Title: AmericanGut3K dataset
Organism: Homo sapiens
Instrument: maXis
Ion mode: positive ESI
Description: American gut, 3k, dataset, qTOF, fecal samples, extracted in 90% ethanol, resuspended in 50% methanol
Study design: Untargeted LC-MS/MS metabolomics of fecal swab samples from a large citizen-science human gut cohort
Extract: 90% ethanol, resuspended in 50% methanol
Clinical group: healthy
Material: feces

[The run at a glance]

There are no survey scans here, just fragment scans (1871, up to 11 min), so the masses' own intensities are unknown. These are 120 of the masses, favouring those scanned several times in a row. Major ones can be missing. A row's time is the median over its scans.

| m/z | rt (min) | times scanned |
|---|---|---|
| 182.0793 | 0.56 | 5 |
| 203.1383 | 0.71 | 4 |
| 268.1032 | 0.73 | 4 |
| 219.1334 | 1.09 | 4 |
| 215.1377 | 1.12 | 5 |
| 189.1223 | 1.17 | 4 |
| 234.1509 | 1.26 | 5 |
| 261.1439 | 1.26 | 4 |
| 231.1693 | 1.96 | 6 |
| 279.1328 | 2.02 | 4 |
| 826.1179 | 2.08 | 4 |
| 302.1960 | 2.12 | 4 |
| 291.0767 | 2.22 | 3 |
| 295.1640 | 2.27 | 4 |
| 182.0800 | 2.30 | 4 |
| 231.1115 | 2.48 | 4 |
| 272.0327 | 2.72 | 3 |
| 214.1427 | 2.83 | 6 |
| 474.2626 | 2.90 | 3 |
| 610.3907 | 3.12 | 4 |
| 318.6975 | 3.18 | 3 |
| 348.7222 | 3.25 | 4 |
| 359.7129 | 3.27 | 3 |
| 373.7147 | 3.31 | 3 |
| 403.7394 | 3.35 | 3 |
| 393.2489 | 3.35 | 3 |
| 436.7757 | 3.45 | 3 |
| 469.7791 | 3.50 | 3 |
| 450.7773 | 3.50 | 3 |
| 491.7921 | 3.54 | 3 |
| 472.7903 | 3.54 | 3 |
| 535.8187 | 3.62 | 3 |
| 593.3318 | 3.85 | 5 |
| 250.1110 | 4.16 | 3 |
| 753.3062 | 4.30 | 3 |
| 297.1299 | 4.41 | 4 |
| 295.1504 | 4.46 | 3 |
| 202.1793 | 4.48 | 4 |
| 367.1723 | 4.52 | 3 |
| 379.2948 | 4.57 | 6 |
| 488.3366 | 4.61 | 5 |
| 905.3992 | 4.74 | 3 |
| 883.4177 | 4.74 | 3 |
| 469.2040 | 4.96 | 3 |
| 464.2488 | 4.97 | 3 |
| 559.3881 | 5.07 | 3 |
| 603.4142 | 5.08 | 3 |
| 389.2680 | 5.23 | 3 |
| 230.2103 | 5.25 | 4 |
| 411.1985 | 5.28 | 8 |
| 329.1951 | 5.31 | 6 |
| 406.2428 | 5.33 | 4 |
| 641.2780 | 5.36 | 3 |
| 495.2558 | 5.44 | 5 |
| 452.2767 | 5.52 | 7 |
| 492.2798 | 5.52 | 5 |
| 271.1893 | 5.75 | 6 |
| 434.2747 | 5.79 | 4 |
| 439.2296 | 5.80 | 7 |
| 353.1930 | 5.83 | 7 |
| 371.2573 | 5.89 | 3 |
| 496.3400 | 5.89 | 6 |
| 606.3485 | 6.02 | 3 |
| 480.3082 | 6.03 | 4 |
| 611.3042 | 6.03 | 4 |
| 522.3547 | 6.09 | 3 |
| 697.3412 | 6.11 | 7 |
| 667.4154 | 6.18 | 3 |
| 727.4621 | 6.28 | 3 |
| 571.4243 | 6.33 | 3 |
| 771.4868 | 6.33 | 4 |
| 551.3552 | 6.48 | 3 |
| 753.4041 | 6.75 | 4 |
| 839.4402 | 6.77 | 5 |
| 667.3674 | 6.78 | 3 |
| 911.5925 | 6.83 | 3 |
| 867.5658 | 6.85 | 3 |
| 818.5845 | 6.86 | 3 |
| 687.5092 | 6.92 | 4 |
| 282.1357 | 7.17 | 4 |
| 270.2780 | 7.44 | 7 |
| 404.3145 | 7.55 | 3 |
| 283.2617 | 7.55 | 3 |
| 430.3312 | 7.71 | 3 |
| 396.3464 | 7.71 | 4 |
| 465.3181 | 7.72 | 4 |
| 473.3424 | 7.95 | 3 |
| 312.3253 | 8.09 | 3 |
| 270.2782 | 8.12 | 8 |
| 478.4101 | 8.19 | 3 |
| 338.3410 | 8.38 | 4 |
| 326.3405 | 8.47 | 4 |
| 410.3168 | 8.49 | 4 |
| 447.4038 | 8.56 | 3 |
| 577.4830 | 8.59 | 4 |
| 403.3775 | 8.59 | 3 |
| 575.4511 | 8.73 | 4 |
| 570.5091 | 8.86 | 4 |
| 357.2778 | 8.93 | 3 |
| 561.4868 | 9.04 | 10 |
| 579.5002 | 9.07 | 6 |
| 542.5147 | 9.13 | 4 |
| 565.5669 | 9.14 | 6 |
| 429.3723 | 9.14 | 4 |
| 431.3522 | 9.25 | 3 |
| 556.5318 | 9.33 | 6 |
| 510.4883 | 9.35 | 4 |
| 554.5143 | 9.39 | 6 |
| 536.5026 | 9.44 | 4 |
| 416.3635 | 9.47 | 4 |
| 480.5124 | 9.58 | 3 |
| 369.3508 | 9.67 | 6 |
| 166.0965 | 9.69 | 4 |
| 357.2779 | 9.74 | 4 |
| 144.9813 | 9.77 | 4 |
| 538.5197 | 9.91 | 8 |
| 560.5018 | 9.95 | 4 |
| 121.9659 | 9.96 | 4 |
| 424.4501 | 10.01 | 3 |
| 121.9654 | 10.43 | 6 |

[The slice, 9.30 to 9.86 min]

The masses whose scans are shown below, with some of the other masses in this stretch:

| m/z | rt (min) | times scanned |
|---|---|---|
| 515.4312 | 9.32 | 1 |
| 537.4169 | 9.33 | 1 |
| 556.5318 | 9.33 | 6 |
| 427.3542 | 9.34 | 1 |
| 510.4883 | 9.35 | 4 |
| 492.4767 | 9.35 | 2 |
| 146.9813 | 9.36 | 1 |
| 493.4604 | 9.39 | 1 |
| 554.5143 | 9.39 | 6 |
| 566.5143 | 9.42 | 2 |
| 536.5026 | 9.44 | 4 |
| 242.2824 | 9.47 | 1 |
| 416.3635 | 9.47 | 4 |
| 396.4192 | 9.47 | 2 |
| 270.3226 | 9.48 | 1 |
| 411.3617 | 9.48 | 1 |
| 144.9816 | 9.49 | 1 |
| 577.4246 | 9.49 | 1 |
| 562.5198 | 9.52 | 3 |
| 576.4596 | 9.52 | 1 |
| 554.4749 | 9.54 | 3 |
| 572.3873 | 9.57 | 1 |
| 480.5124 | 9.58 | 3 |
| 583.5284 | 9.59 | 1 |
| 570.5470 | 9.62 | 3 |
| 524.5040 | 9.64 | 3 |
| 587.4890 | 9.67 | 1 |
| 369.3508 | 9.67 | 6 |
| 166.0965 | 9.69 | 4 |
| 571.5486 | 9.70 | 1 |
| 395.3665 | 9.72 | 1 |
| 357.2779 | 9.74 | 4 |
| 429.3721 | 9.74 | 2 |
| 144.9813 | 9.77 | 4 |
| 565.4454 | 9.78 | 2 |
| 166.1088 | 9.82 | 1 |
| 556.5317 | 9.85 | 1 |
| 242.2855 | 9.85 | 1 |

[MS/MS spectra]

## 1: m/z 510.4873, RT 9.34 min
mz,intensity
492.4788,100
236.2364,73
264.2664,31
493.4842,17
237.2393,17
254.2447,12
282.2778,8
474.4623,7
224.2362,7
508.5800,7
Cer 32:1;O2, C32H63NO3, [M+H]+; ceramide by its class-specific fragments. Only the total of carbons and double bonds is known.
Assigned peaks:
  m/z 492.4788 C32H62NO2+ loss of H2O
  m/z 474.4623 C32H60NO+ loss of 2 H2O
  m/z 282.2778 C18H36NO+
  m/z 264.2664 C18H34N+
  m/z 254.2447 C16H32NO+
  m/z 236.2364 C16H30N+
  m/z 224.2362 C15H30N+

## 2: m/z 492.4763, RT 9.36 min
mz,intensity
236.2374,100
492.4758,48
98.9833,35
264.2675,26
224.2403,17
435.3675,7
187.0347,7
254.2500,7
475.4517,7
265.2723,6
Comes out with scan 1, and together they fit one molecule, C32H63NO3, as [M+H]+ there and [M+H-H2O]+ here. The ion is then C32H62NO2+.
Assigned peaks:
  m/z 492.4758 C32H62NO2+ precursor
  m/z 475.4517 C32H59O2+ loss of NH3
  m/z 264.2675 C18H34N+
  m/z 254.2500 C16H32NO+
  m/z 236.2374 C16H30N+

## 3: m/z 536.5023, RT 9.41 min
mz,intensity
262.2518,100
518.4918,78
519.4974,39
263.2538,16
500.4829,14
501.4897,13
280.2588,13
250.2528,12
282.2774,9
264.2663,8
Ion formula C34H66NO3+; adduct and structure open. (p = 1.00). Likely class: Sphingolipids.
Assigned peaks:
  m/z 518.4918 C34H64NO2+ loss of H2O
  m/z 500.4829 C34H62NO+ loss of 2 H2O
  m/z 282.2774 C18H36NO+
  m/z 264.2663 C18H34N+
  m/z 262.2518 C18H32N+
  m/z 250.2528 C17H32N+

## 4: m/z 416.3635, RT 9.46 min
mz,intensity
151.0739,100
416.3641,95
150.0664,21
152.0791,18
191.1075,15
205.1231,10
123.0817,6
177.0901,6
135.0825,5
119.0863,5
Formula candidates: C26H46N3O+, score 0.17. By mass alone: 123.0817 C8H11O+.

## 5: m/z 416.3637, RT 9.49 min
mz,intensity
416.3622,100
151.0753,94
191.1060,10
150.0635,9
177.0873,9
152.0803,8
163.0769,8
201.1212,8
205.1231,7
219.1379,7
Formula candidates: C26H46N3O+, score 0.15.

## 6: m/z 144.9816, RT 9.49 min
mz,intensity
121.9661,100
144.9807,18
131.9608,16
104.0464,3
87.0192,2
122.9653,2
Likely inorganic or metal-containing ion. (p = 0.80)

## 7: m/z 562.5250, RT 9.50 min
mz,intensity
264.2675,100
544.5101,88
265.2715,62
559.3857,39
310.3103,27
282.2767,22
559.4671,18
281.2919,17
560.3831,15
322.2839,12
Unassigned.

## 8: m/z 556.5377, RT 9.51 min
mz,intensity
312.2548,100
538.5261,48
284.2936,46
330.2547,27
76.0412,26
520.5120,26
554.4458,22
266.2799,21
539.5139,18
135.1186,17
Losses from the precursor: NH3 to 539.5139, H2O to 538.5261.

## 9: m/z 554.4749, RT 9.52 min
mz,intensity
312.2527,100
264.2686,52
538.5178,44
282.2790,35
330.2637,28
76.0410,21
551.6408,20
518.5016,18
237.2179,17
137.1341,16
Best ion formula, uncertain: C33H64NO5+. (p = 0.55).
Structure candidates for C33H63NO5 [M+H]+, most likely first:
  Topostin B-553, CCCCCCCCCCCCCC(CC(=O)NCC(=O)O)OC(=O)CCCCCCCCCCCC(C)C 15%
  2-(7-icosanoyloxyundecanoylamino)acetic acid, CCCCCCCCCCCCCCCCCCCC(=O)OC(CCCC)CCCCCC(=O)NCC(=O)O 5%
  2-(9-tetradecanoyloxyheptadecanoylamino)acetic acid, CCCCCCCCCCCCCC(=O)OC(CCCCCCCC)CCCCCCCC(=O)NCC(=O)O 5%
  2-(9-tridecanoyloxyoctadecanoylamino)acetic acid, CCCCCCCCCCCCC(=O)OC(CCCCCCCCC)CCCCCCCC(=O)NCC(=O)O 4%
  2-(9-decanoyloxyhenicosanoylamino)acetic acid, CCCCCCCCCCCCC(CCCCCCCC(=O)NCC(=O)O)OC(=O)CCCCCCCCC 4%
  none of these 67%
Assigned peaks:
  m/z 330.2637 C18H36NO4+
  m/z 312.2527 C18H34NO3+
  m/z 282.2790 C18H36NO+
  m/z 264.2686 C18H34N+

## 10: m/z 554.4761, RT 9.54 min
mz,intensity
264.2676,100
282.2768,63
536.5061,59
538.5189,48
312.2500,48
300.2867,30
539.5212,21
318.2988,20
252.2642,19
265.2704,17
[M+H]+ of C33H63NO5; a weak lead is CC(C)CCCCCCCCCCCC(=O)OC(CCCCCCCCCCC(C)C)CC(=O)NCC(=O)O or something close to it. (p = 0.52). Likely class: Carboxylic acids and derivatives. A better scan would help confirm this.
Structure candidates for C33H63NO5 [M+H]+, most likely first:
  CC(C)CCCCCCCCCCCC(=O)OC(CCCCCCCCCCC(C)C)CC(=O)NCC(=O)O 14%
  Topostin B-553, CCCCCCCCCCCCCC(CC(=O)NCC(=O)O)OC(=O)CCCCCCCCCCCC(C)C 9%
  none of these 77%
Assigned peaks:
  m/z 318.2988 C18H40NO3+
  m/z 312.2500 C18H34NO3+
  m/z 300.2867 C18H38NO2+
  m/z 282.2768 C18H36NO+
  m/z 264.2676 C18H34N+

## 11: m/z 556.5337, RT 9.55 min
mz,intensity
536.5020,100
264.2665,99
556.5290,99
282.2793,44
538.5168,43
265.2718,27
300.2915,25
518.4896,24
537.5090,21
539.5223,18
Ion formula C34H70NO4+; adduct and structure open. (p = 1.00). Likely class: Sphingolipids.
Assigned peaks:
  m/z 556.5290 C34H70NO4+ precursor
  m/z 538.5168 C34H68NO3+ loss of H2O
  m/z 300.2915 C18H38NO2+
  m/z 282.2793 C18H36NO+
  m/z 264.2665 C18H34N+

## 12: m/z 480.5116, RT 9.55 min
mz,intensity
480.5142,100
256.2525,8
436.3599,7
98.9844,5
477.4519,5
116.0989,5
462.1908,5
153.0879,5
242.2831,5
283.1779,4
Best ion formula, uncertain: C32H66NO+. A better scan would help confirm this.

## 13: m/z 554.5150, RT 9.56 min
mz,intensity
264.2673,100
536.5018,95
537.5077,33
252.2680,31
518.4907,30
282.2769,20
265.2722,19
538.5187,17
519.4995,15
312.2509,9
A weak lead: Cer 34:1;O3, C34H67NO4, [M+H]+. (p = 0.50).
Assigned peaks:
  m/z 536.5018 C34H66NO3+ loss of H2O
  m/z 518.4907 C34H64NO2+ loss of 2 H2O
  m/z 312.2509 C18H34NO3+
  m/z 282.2769 C18H36NO+
  m/z 264.2673 C18H34N+
  m/z 252.2680 C17H34N+

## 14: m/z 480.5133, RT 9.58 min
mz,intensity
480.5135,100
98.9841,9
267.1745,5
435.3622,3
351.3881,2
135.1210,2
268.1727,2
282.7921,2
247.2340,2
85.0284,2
Best ion formula, uncertain: C32H66NO+. A better scan would help confirm this.

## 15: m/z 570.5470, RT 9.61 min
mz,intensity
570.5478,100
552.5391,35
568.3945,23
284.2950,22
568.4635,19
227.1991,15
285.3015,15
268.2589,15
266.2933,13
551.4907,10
Ion formula C35H72NO4+; adduct and structure open. A better scan would help confirm this.

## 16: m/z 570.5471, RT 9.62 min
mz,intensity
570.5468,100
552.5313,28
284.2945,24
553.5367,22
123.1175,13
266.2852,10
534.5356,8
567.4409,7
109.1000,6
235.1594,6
Probably Cer 35:0;O3, C35H71NO4, as [M+H]+. (p = 0.74).
Assigned peaks:
  m/z 570.5468 C35H72NO4+ precursor
  m/z 552.5313 C35H70NO3+ loss of H2O
  m/z 284.2945 C18H38NO+
  m/z 266.2852 C18H36N+
  m/z 123.1175 C9H15+
  m/z 109.1000 C8H13+

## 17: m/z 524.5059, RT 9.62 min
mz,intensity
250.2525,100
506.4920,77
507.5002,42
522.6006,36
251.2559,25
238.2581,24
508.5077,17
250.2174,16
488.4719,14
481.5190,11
Likely formula C33H65NO3 ([M+H]+, ion C33H66NO3+). (p = 0.80). Likely class: Sphingolipids.
Assigned peaks:
  m/z 506.4920 C33H64NO2+ loss of H2O
  m/z 250.2525 C17H32N+
  m/z 250.2174 C16H28NO+

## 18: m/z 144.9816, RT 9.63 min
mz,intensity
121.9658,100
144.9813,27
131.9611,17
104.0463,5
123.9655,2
Likely inorganic or metal-containing ion. (p = 0.80)

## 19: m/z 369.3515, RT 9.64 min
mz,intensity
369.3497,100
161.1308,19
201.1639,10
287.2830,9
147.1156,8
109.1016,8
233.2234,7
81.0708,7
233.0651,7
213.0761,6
Best ion formula, uncertain: C27H45+. (p = 0.84). Likely class: Steroids and steroid derivatives.
Structure candidates, most likely first:
  Cholesterol, CC(C)CCCC(C)C1CCC2C3CC=C4CC(O)CCC4(C)C3CCC12C as [M+H-H2O]+ 7%
  CC(C)=CCCC(C)C1CCC2C3CC=C4CCCCC4(C)C3CCC12C as [M+H]+ 5%
  none of these 88%
Assigned peaks:
  m/z 369.3497 C27H45+ precursor
  m/z 233.2234 C17H29+
  m/z 201.1639 C15H21+
  m/z 161.1308 C12H17+
  m/z 147.1156 C11H15+
  m/z 109.1016 C8H13+
  m/z 81.0708 C6H9+

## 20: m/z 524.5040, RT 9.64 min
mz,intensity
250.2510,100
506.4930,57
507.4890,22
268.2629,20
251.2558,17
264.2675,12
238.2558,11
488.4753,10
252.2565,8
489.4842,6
Likely formula C33H65NO3 ([M+H]+, ion C33H66NO3+). (p = 0.96). Likely class: Sphingolipids.
Assigned peaks:
  m/z 506.4930 C33H64NO2+ loss of H2O
  m/z 268.2629 C17H34NO+
  m/z 264.2675 C18H34N+
  m/z 250.2510 C17H32N+

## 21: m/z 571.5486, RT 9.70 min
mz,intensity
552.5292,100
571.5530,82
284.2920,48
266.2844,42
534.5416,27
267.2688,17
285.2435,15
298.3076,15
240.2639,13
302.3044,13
Best ion formula, uncertain: C35H72NO4+. The selected precursor is its M+1 isotope peak. (p = 0.59)

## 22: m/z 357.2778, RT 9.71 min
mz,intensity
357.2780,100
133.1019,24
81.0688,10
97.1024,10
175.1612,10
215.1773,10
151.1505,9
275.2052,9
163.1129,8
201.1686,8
A weak lead: FA 24:6, C24H36O2, [M+H]+. A better scan would help confirm this. (p = 0.54).
Assigned peaks:
  m/z 357.2780 C24H37O2+ precursor
  m/z 215.1773 C16H23+
  m/z 163.1129 C11H15O+
  m/z 133.1019 C10H13+
  m/z 97.1024 C7H13+
  m/z 81.0688 C6H9+

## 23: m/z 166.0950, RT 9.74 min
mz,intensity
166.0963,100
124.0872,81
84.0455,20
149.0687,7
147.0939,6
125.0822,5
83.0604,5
Likely formula C8H11N3O ([M+H]+, ion C8H12N3O+). (p = 0.87).
Structure candidates for C8H11N3O [M+H]+, most likely first:
  CC(=O)Nc1ccc(C)c(N)n1 (in silico) 8%
  CC(=O)Nc1cc(C)cc(N)n1 (in silico) 4%
  CC(=O)Nc1nc(N)ccc1C (in silico) 3%
  none of these 85%
Assigned peaks:
  m/z 166.0963 C8H12N3O+ precursor
  m/z 124.0872 C6H10N3+ loss of C2H2O
  m/z 84.0455 C4H6NO+ loss of C4H6N2
  m/z 83.0604 C4H7N2+ loss of C4H5NO

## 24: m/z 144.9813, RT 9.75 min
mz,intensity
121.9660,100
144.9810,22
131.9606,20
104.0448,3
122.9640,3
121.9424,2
Likely inorganic or metal-containing ion. (p = 0.80)

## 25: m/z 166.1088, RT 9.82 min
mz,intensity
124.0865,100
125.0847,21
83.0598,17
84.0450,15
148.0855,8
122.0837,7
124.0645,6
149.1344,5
Likely formula C7H11N5 ([M+H]+, ion C7H12N5+). (p = 0.93).
Structure candidates for C7H11N5 [M+H]+, most likely first:
  2-(4,6-dimethylpyrimidin-2-yl)guanidine, Cc1cc(C)nc(N=C(N)N)n1 21%
  2-(2,6-dimethylpyrimidin-4-yl)guanidine, Cc1cc(N=C(N)N)nc(C)n1 8%
  none of these 71%
Assigned peaks:
  m/z 124.0865 C6H10N3+ loss of CH2N2
  m/z 83.0598 C4H7N2+ loss of C3H5N3

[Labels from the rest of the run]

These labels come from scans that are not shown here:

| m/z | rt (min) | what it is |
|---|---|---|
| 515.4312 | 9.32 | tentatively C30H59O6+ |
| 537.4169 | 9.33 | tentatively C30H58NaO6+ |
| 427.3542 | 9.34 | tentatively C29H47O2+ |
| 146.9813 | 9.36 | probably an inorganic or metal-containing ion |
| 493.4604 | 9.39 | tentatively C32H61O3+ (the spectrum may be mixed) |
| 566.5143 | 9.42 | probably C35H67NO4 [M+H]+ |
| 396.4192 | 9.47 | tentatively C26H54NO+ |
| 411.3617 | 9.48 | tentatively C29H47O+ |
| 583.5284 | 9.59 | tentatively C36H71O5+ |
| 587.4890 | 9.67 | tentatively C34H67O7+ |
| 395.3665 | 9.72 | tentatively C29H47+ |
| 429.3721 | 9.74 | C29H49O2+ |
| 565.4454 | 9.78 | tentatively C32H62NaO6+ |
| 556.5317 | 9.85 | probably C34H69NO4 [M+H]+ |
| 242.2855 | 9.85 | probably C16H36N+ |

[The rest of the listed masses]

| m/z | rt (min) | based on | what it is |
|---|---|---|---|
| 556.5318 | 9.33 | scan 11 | C34H70NO4+ |
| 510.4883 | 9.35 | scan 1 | Cer 32:1;O2, C32H63NO3 [M+H]+ |
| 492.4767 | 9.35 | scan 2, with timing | probably [M+H-H2O]+ of the molecule that gives 510.4883 (Cer 32:1;O2) |
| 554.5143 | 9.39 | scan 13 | tentatively Cer 34:1;O3, C34H67NO4 [M+H]+ |
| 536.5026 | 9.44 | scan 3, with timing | probably [M+H-H2O]+ of the molecule that gives 554.5143 (tentatively Cer 34:1;O3) |
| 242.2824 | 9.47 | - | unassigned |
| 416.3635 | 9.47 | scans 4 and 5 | unassigned |
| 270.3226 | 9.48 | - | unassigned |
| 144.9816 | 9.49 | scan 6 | probably an inorganic or metal-containing ion |
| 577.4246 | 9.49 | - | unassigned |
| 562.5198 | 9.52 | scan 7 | unassigned |
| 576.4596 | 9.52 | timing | probably [M+Na]+ of the molecule that gives 554.4749 (C33H63NO5) |
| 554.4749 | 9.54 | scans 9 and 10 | tentatively CC(C)CCCCCCCCCCCC(=O)OC(CCCCCCCCCCC(C)C)CC(=O)NCC(=O)O or an isomer, C33H63NO5 [M+H]+ |
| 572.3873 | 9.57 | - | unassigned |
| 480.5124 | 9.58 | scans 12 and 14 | tentatively C32H66NO+ |
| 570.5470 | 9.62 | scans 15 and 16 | likely Cer 35:0;O3, C35H71NO4 [M+H]+ |
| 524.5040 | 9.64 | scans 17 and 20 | probably C33H65NO3 [M+H]+ |
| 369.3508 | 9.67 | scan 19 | tentatively C27H45+ |
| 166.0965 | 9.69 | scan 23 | probably C8H11N3O [M+H]+ |
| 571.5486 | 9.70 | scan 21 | perhaps an isotope peak of C35H72NO4+ |
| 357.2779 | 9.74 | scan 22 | tentatively FA 24:6, C24H36O2 [M+H]+ |
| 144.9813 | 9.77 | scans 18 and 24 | probably an inorganic or metal-containing ion |
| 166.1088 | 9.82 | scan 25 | probably C7H11N5 [M+H]+ |

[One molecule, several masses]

- At 9.35 min, 2 masses probably come from one molecule, Cer 32:1;O2 (C32H63NO3): 510.4883 [M+H]+ and 492.4767 [M+H-H2O]+.
- At 9.39 min, 2 masses probably come from one molecule, tentatively Cer 34:1;O3 (C34H67NO4): 554.5143 [M+H]+ and 536.5026 [M+H-H2O]+.
- At 9.54 min, 2 masses probably come from one molecule, tentatively CC(C)CCCCCCCCCCCC(=O)OC(CCCCCCCCCCC(C)C)CC(=O)NCC(=O)O or an isomer (C33H63NO5): 554.4749 [M+H]+ and 576.4596 [M+Na]+.